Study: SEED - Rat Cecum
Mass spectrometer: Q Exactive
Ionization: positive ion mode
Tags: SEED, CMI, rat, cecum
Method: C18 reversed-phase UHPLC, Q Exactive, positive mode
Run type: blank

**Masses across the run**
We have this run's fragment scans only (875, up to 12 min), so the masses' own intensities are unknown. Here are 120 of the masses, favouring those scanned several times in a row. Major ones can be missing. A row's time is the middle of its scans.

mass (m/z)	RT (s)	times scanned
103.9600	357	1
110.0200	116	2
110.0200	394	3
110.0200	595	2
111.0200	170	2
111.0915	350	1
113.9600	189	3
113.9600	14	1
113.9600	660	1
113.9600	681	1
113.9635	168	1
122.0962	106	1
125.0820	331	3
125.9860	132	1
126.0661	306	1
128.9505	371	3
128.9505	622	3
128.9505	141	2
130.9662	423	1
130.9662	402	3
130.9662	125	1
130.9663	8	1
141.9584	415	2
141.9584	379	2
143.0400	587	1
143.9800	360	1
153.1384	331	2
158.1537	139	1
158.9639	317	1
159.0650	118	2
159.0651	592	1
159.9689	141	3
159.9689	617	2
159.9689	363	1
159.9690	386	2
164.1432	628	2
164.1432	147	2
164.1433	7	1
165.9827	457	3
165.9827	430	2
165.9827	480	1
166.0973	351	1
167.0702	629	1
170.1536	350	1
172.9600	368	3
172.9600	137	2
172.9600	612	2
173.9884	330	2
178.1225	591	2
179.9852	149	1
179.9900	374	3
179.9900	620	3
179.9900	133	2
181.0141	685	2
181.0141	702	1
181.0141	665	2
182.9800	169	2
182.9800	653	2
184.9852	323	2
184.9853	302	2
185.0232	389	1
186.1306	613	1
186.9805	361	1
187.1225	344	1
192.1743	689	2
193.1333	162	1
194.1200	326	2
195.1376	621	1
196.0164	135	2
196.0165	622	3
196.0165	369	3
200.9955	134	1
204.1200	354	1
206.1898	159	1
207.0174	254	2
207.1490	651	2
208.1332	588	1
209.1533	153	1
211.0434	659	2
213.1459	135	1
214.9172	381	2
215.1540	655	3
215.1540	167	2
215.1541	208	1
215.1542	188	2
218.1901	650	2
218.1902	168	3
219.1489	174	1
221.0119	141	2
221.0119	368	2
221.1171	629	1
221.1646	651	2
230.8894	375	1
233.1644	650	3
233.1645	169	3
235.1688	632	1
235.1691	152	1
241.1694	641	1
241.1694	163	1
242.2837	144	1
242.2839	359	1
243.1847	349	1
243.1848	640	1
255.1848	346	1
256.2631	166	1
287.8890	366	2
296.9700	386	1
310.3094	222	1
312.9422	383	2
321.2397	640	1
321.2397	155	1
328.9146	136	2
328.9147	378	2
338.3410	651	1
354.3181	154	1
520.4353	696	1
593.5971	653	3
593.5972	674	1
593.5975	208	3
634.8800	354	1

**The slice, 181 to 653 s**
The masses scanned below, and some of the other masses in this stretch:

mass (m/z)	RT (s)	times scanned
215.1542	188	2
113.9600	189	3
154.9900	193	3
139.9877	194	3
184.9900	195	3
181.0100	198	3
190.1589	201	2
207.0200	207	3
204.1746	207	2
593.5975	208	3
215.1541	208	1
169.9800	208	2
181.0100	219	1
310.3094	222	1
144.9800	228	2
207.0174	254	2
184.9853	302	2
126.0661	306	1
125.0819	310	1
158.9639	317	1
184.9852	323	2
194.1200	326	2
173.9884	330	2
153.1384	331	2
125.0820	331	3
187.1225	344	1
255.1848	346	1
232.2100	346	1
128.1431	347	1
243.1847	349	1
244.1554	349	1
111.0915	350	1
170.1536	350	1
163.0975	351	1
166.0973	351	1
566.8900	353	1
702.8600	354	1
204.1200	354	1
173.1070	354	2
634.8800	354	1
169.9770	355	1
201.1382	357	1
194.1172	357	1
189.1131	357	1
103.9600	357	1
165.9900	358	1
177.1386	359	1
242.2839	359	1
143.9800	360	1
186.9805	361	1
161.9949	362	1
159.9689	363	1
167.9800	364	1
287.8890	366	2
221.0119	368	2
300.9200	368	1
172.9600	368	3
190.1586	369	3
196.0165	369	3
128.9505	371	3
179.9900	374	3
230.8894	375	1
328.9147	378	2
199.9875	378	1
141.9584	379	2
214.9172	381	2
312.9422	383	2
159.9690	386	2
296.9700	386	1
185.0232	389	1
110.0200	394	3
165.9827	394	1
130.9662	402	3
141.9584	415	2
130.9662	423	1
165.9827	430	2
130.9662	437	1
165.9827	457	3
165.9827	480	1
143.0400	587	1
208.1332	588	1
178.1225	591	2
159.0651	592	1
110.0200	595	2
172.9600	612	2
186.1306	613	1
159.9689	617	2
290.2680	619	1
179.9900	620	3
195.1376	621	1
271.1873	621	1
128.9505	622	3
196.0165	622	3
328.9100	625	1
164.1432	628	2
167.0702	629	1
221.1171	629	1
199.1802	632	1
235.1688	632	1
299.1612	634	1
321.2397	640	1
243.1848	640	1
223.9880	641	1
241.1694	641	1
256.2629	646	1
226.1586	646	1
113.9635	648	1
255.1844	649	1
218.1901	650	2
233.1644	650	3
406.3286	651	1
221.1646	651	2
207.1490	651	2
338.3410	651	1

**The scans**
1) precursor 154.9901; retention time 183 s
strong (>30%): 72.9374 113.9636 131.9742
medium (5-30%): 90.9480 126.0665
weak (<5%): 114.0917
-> Likely inorganic or metal-containing ion. Confidence 0.80.

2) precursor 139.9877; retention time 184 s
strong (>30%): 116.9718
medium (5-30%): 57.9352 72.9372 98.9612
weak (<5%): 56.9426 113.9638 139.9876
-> Likely inorganic or metal-containing ion. Confidence 0.80.

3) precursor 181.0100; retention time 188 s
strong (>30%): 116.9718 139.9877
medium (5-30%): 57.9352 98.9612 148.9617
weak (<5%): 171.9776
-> Likely inorganic or metal-containing ion. Confidence 0.80.

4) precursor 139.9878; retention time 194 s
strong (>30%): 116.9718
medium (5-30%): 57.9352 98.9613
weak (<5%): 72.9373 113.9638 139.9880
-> Likely inorganic or metal-containing ion. Confidence 0.80.

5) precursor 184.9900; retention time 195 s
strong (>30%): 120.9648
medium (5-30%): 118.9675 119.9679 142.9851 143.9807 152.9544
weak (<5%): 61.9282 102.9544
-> Likely inorganic or metal-containing ion. Confidence 0.80.

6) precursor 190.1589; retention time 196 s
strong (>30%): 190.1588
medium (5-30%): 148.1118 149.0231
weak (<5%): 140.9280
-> Likely formula C13H19N ([M+H]+, ion C13H20N+).

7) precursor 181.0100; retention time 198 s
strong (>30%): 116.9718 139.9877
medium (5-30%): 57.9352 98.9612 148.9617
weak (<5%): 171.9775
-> Likely inorganic or metal-containing ion. Confidence 0.80.

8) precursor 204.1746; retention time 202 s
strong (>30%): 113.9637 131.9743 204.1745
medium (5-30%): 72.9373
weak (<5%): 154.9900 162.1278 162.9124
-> Tentative composition C14H22N+. A better scan would help confirm this.

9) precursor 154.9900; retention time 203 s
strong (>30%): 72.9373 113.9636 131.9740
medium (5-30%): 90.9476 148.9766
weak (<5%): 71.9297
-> Likely inorganic or metal-containing ion. Confidence 0.80.

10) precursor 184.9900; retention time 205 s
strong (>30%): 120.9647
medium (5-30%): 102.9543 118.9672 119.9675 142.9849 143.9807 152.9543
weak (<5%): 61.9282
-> Likely inorganic or metal-containing ion. Confidence 0.80.

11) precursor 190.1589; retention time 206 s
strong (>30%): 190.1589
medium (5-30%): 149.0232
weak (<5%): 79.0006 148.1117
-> Tentative composition C13H20N+. A better scan would help confirm this.

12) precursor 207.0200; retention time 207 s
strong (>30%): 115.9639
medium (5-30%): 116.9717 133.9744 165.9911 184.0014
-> Likely inorganic or metal-containing ion. A better scan would help confirm this. Confidence 0.78.

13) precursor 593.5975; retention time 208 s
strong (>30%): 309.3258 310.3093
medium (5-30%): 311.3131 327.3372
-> [M+H]+ of C38H76N2O2; a weak lead is CCCCCCCCCCCCCCCCCC(=O)NCCNC(=O)CCCCCCCCCCCCCCCCC or something close to it. Confidence 0.52. Class: Fatty Acyls.
Candidates for C38H76N2O2 [M+H]+, with the chance of each: CCCCCCCCCCCCCCCCCC(=O)NCCNC(=O)CCCCCCCCCCCCCCCCC, p=0.49; other, p=0.51
Fragment ions: m/z 327.3372 C20H43N2O+; m/z 310.3093 C20H40NO+; m/z 309.3258 C20H41N2+

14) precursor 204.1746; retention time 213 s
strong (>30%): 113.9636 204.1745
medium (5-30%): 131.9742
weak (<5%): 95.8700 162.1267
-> Tentative composition C14H22N+. A better scan would help confirm this.

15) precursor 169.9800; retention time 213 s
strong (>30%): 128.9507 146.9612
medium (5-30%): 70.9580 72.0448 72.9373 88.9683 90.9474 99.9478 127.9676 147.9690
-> Likely inorganic or metal-containing ion. Confidence 0.80.

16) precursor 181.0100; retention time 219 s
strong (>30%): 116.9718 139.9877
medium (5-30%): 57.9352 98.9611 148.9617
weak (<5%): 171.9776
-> Likely inorganic or metal-containing ion. Confidence 0.80.

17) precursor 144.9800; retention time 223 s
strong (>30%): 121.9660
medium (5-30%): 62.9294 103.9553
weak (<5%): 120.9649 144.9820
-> Likely inorganic or metal-containing ion. A better scan would help confirm this. Confidence 0.78.

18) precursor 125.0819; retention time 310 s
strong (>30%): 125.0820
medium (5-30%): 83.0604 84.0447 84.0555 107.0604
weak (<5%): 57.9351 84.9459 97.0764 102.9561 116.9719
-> Tentative composition C5H9N4+.

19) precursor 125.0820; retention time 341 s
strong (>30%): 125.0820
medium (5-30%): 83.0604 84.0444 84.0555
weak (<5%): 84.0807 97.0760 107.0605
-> Tentative composition C5H9N4+. Confidence 0.88.
Fragment ions: m/z 125.0820 precursor; m/z 84.0555 C3H6N3+ (loss of C2H3N); m/z 83.0604 C4H7N2+ (loss of CH2N2)

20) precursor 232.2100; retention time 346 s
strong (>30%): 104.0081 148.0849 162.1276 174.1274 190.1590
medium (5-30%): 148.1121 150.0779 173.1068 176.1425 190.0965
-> No confident formula. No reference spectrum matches.

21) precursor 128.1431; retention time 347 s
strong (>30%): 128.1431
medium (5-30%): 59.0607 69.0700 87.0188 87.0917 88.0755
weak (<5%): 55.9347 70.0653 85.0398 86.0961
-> Likely formula C8H17N ([M+H]+, ion C8H18N+).

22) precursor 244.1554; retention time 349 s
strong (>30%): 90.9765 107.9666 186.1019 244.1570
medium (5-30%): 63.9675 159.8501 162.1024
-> Tentative composition C13H18N5+. A better scan would help confirm this.

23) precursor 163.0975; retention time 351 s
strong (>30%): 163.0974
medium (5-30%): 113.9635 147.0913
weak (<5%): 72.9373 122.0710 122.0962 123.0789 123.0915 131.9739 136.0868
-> Tentative composition C8H11N4+.

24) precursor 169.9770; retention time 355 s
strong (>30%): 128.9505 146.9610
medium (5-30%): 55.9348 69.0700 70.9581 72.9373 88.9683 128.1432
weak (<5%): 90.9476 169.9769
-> Likely inorganic or metal-containing ion. Confidence 0.80.

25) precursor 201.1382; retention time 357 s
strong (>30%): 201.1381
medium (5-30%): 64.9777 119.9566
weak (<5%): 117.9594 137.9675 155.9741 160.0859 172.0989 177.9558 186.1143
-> Likely inorganic or metal-containing ion. A better scan would help confirm this. Confidence 0.78.

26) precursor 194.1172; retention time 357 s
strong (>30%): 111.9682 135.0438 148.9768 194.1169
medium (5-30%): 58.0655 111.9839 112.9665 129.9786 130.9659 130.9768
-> Likely formula C11H16NO2 ([M]+, ion C11H16NO2+).

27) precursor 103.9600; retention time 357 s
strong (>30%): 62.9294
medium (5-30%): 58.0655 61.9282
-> Likely inorganic or metal-containing ion. Confidence 0.80.

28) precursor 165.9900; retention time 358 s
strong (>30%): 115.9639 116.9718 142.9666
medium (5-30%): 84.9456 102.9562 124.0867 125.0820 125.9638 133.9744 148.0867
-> Likely inorganic or metal-containing ion. Confidence 0.80.

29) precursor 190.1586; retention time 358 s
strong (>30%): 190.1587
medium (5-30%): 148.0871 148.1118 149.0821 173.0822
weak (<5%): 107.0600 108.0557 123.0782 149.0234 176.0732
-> Ion formula C13H20N+; adduct and structure open. A better scan would help confirm this.

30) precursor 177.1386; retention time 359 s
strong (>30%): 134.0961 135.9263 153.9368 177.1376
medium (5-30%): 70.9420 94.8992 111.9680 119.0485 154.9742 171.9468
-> Tentative composition C11H17N2+.

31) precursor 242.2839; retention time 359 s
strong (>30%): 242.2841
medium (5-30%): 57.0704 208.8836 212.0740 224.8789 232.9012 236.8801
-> Ion formula C16H36N+; adduct and structure open.

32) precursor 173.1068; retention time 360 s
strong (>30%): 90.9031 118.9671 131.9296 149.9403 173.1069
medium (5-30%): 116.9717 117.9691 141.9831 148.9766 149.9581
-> Likely inorganic or metal-containing ion. Confidence 0.80.

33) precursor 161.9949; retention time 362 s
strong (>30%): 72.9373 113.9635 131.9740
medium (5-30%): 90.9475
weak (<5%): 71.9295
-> Likely inorganic or metal-containing ion. Confidence 0.80.

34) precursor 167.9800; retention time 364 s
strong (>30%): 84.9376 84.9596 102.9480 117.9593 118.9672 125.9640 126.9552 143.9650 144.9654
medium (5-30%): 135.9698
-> Likely inorganic or metal-containing ion. Confidence 0.80.

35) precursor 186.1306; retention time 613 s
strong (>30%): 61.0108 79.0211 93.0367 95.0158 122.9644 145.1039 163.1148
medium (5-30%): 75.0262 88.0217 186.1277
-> No confident formula. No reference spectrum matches.

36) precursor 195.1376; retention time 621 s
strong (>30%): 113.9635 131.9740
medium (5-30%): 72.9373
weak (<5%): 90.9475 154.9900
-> Likely formula C12H18O2 ([M+H]+, ion C12H19O2+). Much of the strong signal is not assigned to this ion.

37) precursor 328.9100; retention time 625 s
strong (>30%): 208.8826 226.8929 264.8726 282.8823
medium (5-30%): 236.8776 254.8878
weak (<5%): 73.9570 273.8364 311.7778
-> Likely inorganic or metal-containing ion. Confidence 0.80.

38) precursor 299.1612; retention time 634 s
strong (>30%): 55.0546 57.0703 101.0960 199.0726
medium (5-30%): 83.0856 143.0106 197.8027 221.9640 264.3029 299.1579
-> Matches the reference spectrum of Bis(2-butoxyethyl) hydrogen phosphate. Formula C12H27O6P, ion [M+H]+, structure C(C)CCOCCOP(=O)(O)OCCOCCCC.
Fragment ions: m/z 199.0726 C6H16O5P+ (piece *OP(=O)(O)OCCOCCCC); m/z 143.0106 C2H8O5P+; m/z 101.0960 C6H13O+ (piece *CCOCCCC); m/z 83.0856 C6H11+; m/z 57.0703 C4H9+ (piece *CCCC); m/z 55.0546 C4H7+

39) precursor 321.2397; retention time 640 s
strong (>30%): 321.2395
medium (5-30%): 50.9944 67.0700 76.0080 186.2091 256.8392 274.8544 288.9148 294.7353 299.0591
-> Likely siloxane background ion. A better scan would help confirm this. Confidence 0.93.

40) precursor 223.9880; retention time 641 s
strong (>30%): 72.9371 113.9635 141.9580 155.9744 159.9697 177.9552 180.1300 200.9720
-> Likely inorganic or metal-containing ion. Confidence 0.80.

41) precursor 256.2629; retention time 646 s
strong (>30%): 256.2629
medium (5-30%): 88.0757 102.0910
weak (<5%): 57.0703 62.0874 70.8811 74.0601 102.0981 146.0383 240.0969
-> Likely formula C16H33NO ([M+H]+, ion C16H34NO+). Confidence 0.94.
Candidates for C16H33NO [M+H]+, with the chance of each: Palmitamide, CCCCCCCCCCCCCCCC(N)=O, p=0.23; 4-Dodecylmorpholine, CCCCCCCCCCCCN1CCOCC1, p=0.04; other, p=0.73
Fragment ions: m/z 256.2629 precursor; m/z 102.0910 C5H12NO+; m/z 88.0757 C4H10NO+; m/z 74.0601 C3H8NO+; m/z 57.0703 C4H9+

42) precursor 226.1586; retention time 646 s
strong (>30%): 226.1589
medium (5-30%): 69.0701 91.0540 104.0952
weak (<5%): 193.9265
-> Ion formula C16H20N+; adduct and structure open. Confidence 0.99.
Fragment ions: m/z 226.1589 precursor; m/z 91.0540 C7H7+; m/z 69.0701 C5H9+

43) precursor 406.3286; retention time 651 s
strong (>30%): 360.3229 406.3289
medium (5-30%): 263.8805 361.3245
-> Ion formula C23H45NNaO3+; adduct and structure open. Confidence 0.93.
Candidates for C23H45NO3 [M+Na]+, with the chance of each: 11-(dodecanoylamino)undecanoic acid, CCCCCCCCCCCC(=O)NCCCCCCCCCCC(=O)O, p=0.11; Serinolamide A, CCCCCCCCCCCCCC=CCCC(=O)N(C)C(CO)COC, p=0.05; other, p=0.84
Fragment ions: m/z 406.3289 precursor; m/z 360.3229 C22H43NNaO+ (loss of CH2O2)

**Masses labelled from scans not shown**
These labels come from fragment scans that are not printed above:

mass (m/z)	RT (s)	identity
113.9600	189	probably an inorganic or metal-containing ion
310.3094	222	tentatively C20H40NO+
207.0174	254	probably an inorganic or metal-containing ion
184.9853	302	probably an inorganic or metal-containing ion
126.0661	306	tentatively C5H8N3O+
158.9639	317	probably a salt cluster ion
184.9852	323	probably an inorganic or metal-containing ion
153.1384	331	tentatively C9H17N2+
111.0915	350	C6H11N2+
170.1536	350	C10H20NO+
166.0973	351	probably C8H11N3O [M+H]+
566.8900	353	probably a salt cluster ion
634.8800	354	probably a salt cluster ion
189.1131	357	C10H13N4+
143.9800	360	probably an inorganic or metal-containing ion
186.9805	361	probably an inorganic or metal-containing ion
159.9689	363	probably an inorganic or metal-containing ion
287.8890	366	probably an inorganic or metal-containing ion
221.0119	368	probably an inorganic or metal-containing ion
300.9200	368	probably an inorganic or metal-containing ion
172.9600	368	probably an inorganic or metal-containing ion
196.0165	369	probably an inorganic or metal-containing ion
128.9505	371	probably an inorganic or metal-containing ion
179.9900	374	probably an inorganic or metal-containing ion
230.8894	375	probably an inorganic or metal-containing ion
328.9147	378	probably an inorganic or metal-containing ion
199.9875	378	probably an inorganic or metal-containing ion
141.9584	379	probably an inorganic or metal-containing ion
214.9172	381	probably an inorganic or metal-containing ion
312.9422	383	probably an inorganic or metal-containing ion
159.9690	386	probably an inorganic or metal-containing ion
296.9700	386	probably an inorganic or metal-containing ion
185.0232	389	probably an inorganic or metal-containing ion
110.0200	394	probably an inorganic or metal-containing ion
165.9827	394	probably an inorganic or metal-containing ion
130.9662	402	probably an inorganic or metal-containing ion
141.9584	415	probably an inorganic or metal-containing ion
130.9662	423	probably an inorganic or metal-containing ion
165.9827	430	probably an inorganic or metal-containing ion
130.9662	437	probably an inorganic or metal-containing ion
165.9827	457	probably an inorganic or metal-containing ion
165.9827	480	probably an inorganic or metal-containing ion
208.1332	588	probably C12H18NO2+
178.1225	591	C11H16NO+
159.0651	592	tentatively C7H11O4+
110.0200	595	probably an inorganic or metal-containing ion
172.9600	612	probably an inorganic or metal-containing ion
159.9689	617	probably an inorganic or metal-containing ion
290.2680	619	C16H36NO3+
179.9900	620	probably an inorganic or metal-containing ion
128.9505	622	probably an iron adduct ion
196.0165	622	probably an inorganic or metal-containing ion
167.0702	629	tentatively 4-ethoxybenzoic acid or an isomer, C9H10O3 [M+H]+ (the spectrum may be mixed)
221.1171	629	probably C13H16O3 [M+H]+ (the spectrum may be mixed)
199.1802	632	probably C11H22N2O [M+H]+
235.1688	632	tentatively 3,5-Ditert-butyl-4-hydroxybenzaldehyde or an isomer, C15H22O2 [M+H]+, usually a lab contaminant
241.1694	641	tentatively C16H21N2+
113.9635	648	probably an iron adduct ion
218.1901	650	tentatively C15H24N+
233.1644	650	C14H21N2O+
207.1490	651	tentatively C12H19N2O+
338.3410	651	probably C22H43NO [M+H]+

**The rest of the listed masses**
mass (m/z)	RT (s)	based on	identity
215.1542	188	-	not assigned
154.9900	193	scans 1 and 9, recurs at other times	probably an inorganic or metal-containing ion (perhaps background, or a peak's tail)
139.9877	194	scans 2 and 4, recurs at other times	probably an inorganic or metal-containing ion (perhaps background, or a peak's tail)
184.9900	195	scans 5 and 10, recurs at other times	probably an inorganic or metal-containing ion (perhaps background, or a peak's tail)
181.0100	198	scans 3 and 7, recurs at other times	probably an inorganic or metal-containing ion (perhaps background, or a peak's tail)
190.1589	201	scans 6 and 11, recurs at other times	probably C13H19N [M+H]+ (perhaps background, or a peak's tail)
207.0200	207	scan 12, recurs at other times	probably an inorganic or metal-containing ion (perhaps background, or a peak's tail)
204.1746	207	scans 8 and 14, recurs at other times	tentatively C14H22N+ (perhaps background, or a peak's tail)
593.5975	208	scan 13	tentatively CCCCCCCCCCCCCCCCCC(=O)NCCNC(=O)CCCCCCCCCCCCCCCCC or an isomer, C38H76N2O2 [M+H]+, usually a lab contaminant
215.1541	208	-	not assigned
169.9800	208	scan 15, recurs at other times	probably an inorganic or metal-containing ion (perhaps background, or a peak's tail)
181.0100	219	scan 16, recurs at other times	probably an inorganic or metal-containing ion (perhaps background, or a peak's tail)
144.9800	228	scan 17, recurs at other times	probably an inorganic or metal-containing ion (perhaps background, or a peak's tail)
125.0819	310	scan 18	tentatively C5H9N4+
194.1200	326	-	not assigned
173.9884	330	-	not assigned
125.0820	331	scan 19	tentatively C5H9N4+
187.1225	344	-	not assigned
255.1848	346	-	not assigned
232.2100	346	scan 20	not assigned
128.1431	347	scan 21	probably C8H17N [M+H]+
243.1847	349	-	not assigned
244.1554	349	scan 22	tentatively C13H18N5+
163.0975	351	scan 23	tentatively C8H11N4+
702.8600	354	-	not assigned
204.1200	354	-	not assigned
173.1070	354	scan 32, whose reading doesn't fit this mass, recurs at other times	not assigned (perhaps background, or a peak's tail)
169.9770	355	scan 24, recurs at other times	probably an inorganic or metal-containing ion (perhaps background, or a peak's tail)
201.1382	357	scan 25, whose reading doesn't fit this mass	not assigned
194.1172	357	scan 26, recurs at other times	probably C11H16NO2 [M]+ (perhaps background, or a peak's tail)
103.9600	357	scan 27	probably an inorganic or metal-containing ion
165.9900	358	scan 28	probably an inorganic or metal-containing ion
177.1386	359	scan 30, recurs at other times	tentatively C11H17N2+ (perhaps background, or a peak's tail)
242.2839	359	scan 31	probably C16H36N+
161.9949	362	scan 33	probably an inorganic or metal-containing ion
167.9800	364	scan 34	probably an inorganic or metal-containing ion
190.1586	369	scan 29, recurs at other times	probably C13H20N+ (perhaps background, or a peak's tail)
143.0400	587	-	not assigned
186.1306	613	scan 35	not assigned
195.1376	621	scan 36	probably C12H18O2 [M+H]+ (the spectrum may be mixed)
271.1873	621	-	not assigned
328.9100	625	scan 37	probably an inorganic or metal-containing ion
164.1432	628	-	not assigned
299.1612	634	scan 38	putatively Bis(2-butoxyethyl) hydrogen phosphate, C12H27O6P [M+H]+, usually a lab contaminant
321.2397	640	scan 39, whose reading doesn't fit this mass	not assigned
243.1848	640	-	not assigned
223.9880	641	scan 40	probably an inorganic or metal-containing ion
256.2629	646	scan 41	probably C16H33NO [M+H]+
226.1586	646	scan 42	C16H20N+
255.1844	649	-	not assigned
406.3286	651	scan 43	C23H45NNaO3+
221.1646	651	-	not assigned